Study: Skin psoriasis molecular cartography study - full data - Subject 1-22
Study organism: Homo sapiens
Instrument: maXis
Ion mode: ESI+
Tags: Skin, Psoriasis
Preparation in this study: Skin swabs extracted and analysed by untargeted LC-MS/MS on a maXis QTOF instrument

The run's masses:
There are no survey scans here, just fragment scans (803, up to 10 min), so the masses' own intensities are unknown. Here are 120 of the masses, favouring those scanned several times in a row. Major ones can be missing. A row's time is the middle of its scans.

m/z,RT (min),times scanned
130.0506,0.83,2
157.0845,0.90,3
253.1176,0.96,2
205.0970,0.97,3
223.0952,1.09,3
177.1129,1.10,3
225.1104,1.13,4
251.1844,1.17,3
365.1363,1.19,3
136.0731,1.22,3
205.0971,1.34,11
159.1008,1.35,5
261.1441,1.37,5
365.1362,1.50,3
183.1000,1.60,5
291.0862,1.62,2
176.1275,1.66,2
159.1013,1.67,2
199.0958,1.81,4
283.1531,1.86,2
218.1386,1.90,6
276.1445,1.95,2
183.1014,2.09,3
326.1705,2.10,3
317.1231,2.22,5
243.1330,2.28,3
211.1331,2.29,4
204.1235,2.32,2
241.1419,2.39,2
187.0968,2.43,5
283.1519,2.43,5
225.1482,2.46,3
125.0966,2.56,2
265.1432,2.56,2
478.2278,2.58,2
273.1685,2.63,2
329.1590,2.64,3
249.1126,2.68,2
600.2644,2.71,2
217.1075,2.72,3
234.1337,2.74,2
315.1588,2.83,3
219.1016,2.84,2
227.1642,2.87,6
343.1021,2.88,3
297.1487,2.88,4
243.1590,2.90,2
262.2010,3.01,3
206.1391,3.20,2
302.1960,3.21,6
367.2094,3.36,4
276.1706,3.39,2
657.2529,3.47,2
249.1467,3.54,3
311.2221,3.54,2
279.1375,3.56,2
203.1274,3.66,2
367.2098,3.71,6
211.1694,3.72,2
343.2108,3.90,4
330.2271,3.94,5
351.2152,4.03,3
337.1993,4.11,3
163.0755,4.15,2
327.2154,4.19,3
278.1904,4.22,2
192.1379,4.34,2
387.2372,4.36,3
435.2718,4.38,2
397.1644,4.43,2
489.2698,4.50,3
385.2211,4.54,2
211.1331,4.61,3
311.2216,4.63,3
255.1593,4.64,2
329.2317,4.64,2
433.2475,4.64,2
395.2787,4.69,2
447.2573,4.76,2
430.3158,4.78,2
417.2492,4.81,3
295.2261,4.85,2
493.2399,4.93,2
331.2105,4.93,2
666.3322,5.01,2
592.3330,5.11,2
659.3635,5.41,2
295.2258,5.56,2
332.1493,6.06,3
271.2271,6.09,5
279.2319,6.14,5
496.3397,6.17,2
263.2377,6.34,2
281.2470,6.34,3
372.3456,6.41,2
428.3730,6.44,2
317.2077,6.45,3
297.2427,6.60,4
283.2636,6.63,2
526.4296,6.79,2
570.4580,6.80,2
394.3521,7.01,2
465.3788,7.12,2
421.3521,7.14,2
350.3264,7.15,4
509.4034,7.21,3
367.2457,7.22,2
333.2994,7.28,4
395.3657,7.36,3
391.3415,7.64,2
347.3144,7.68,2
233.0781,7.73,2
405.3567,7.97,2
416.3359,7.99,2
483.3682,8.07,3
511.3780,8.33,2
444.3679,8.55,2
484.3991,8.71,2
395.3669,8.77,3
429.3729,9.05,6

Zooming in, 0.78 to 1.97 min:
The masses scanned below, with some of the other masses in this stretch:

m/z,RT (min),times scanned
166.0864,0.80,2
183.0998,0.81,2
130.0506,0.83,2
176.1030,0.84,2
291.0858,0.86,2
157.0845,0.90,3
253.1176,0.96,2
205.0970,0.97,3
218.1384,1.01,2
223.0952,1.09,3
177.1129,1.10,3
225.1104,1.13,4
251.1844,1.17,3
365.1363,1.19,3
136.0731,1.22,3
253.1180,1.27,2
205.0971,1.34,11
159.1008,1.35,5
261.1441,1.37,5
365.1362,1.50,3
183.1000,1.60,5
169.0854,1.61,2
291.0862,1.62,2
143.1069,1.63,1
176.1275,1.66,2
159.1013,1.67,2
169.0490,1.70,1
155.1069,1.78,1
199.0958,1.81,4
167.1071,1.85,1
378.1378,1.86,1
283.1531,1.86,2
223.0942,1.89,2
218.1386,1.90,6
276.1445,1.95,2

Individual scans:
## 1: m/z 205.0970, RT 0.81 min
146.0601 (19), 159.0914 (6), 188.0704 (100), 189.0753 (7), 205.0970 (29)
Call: Losses: H3N (ammonia) to 188.0704, CH2O2 (formic acid (or H2O + CO)) to 159.0914. Characteristic ions: 159.0914 tryptophan immonium. Level 2: Tryptophan | C11H12N2O2 | [M+H]+ | NC(Cc1c[nH]c2ccccc12)C(=O)O Ambiguous: O=C(O)CNCc1c[nH]c2ccccc12 fits too.

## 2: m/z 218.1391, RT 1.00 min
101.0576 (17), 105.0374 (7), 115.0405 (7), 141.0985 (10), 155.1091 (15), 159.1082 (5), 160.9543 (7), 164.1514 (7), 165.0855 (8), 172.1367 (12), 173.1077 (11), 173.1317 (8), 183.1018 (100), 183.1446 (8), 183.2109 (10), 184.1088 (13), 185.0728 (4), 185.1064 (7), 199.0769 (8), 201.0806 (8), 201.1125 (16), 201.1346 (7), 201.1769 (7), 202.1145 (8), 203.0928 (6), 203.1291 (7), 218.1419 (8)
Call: Peaks explained: 201.1125 C10H17O4+, 183.1018 C10H15O3+. Composition C10H20NO4+; not identified further. (p = 0.99)

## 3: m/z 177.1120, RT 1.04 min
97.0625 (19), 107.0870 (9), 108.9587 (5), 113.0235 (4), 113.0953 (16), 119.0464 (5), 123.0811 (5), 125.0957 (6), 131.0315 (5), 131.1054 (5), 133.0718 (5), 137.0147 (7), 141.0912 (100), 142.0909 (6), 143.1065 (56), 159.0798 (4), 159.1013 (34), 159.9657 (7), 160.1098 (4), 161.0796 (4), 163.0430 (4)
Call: Fragments: 161.0796 C7H13O4+, 159.1013 C8H15O3+, 141.0912 C8H13O2+, 131.1054 C7H15O2+, 123.0811 C8H11O+, 113.0953 C7H13O+. Likely formula C8H16O4 ([M+H]+, ion C8H17O4+). (p = 0.93)

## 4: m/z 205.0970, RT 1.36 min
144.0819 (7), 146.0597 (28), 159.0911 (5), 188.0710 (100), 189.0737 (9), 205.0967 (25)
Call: Neutral losses: H3N (ammonia) to 188.0710, CH2O2 (formic acid (or H2O + CO)) to 159.0911. Marker ions: 159.0911 tryptophan immonium. [M+H]+, C11H12N2O2, NC(Cc1c[nH]c2ccccc12)C(=O)O, Tryptophan [level 2] The spectrum does not separate it from O=C(O)CNCc1c[nH]c2ccccc12.

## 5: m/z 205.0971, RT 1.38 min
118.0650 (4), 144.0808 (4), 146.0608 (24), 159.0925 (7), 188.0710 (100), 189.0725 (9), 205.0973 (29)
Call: Assigned product ions: 188.0710 C11H10NO2+, 146.0608 C9H8NO+. Neutral formula C11H12N2O2 ([M+H]+); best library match Tryptophan, SMILES NC(Cc1c[nH]c2ccccc12)C(=O)O. Could also be O=C(O)CNCc1c[nH]c2ccccc12. Compound class: Indoles and derivatives.

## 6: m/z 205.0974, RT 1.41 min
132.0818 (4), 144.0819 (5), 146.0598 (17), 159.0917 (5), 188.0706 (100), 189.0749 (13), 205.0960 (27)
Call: Losses: H3N (ammonia) to 188.0706. Putatively Tryptophan (C11H12N2O2, [M+H]+): NC(Cc1c[nH]c2ccccc12)C(=O)O The spectrum does not separate it from O=C(O)CNCc1c[nH]c2ccccc12. Class: Organoheterocyclic compounds > Indoles and derivatives.

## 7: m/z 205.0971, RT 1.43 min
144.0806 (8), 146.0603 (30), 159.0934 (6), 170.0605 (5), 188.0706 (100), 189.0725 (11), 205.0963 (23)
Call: Peaks explained: 188.0706 C11H10NO2+, 170.0605 C11H8NO+, 146.0603 C9H8NO+, 144.0806 C10H10N+. Neutral formula C11H12N2O2 ([M+H]+); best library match Tryptophan, SMILES NC(Cc1c[nH]c2ccccc12)C(=O)O. Alternative with the same formula: O=C(O)CNCc1c[nH]c2ccccc12. (Organoheterocyclic compounds / Indoles and derivatives)

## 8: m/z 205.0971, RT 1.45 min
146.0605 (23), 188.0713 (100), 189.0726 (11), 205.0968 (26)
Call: Losses: H3N (ammonia) to 188.0713. Neutral formula C11H12N2O2 ([M+H]+); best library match Tryptophan, SMILES NC(Cc1c[nH]c2ccccc12)C(=O)O. Alternative with the same formula: O=C(O)CNCc1c[nH]c2ccccc12. Belongs to Indoles and derivatives.

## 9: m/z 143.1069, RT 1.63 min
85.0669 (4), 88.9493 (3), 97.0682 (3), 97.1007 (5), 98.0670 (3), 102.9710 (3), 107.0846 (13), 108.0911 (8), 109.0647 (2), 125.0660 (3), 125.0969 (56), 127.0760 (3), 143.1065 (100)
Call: Fragment formulas: 125.0969 C8H13O+, 107.0846 C8H11+, 97.1007 C7H13+. Likely formula C8H14O2 ([M+H]+, ion C8H15O2+). (p = 0.96).
Ranked candidates for C8H14O2 [M+H]+: gamma-Octanolactone, CCCCC1CCC(=O)O1: 0.10; 3,6-Octanedione, CCC(=O)CCC(=O)CC: 0.04; 6-methylheptane-2,5-dione, CC(=O)CCC(=O)C(C)C: 0.04; 3-methylheptane-2,6-dione, CC(=O)CCC(C)C(C)=O: 0.03; 2,5-Octanedione, CCCC(=O)CCC(C)=O: 0.03; none of these: 0.76

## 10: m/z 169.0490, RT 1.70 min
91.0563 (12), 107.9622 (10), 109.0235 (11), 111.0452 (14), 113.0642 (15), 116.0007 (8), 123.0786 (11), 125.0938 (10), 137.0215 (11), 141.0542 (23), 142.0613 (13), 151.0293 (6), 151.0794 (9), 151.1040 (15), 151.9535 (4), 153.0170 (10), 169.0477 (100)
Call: Precursor loses CO to 141.0542. Low-mass fragments fit 111.0452 C6H7O2+.

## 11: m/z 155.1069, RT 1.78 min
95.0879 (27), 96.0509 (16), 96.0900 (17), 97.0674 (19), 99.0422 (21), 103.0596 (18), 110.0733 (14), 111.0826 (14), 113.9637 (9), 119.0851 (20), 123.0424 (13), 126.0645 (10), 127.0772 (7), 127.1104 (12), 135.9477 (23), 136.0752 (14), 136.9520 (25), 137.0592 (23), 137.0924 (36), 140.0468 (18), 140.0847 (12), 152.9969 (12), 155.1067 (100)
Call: Composition C9H15O2+; not identified further.

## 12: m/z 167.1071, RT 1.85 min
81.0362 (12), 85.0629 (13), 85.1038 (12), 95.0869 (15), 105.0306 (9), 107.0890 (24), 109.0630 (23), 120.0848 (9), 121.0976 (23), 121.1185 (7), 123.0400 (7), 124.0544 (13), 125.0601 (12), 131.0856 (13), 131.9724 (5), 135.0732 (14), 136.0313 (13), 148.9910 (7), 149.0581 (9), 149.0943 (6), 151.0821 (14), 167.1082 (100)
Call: Precursor loses 2 H2O to 131.0856, C3H6 to 125.0601.

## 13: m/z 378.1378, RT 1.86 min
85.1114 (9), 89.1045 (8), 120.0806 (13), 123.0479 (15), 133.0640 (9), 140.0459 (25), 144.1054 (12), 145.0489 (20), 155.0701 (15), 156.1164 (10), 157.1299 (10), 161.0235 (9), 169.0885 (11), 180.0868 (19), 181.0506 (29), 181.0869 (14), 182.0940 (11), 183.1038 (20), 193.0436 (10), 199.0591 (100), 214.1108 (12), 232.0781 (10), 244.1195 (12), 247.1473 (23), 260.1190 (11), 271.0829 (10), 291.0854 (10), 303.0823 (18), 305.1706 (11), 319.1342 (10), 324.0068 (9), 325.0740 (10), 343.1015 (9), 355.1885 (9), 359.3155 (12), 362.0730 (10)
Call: Likely formula C15H20O10 ([M+NH4]+, ion C15H24NO10+). This scan alone may not settle the call. (p = 0.76)

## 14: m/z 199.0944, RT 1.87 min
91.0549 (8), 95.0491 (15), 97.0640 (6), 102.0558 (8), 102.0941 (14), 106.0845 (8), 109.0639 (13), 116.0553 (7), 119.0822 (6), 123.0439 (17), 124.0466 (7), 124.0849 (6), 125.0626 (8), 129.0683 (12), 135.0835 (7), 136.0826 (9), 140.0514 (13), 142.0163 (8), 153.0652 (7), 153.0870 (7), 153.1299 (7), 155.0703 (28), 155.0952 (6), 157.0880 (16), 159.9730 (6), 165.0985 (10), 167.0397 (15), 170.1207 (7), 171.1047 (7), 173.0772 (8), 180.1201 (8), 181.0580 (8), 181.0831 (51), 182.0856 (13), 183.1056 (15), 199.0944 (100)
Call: Tentative composition C8H16NaO4+. Another ion of the same compound would help confirm this.

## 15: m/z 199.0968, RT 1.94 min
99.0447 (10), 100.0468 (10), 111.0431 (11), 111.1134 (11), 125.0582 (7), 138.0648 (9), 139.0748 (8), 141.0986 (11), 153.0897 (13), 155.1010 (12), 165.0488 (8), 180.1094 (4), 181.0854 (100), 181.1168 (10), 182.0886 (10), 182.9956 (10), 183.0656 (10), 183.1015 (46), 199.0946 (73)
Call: Fragments: 181.0854 C10H13O3+, 153.0897 C9H13O2+, 111.0431 C6H7O2+. Composition C10H15O4+; not identified further. (p = 0.96)

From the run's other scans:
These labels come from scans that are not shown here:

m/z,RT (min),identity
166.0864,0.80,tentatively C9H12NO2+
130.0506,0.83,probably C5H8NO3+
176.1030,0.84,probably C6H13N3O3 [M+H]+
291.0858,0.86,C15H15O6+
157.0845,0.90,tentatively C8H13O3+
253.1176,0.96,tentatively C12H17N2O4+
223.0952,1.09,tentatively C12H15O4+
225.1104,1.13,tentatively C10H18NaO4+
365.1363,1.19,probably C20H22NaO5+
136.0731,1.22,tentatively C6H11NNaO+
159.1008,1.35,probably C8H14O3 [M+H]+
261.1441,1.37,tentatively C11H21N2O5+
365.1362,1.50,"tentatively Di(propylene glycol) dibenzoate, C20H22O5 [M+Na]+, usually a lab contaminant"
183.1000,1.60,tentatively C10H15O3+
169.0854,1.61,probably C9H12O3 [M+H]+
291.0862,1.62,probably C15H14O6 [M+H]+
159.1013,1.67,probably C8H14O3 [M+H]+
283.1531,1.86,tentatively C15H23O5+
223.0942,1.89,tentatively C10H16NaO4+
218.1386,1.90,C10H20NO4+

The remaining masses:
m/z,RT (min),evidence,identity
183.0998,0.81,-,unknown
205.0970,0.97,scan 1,"putatively Tryptophan or an isomer, C11H12N2O2 [M+H]+"
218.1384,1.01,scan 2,C10H20NO4+
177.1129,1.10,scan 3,probably C8H16O4 [M+H]+
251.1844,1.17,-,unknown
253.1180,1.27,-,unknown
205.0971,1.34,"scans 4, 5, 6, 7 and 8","putatively Tryptophan or an isomer, C11H12N2O2 [M+H]+"
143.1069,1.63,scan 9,probably C8H14O2 [M+H]+
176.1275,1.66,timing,probably [M+NH4]+ of the molecule that gives 159.1013 (C8H14O3)
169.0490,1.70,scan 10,unknown
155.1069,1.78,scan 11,probably C9H15O2+
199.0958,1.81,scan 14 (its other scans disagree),tentatively C8H16NaO4+
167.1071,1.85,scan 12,unknown
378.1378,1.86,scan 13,probably C15H20O10 [M+NH4]+
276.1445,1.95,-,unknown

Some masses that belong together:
- At 1.67 min, 2 masses probably come from one molecule, C8H14O3: 159.1013 [M+H]+ and 176.1275 [M+NH4]+.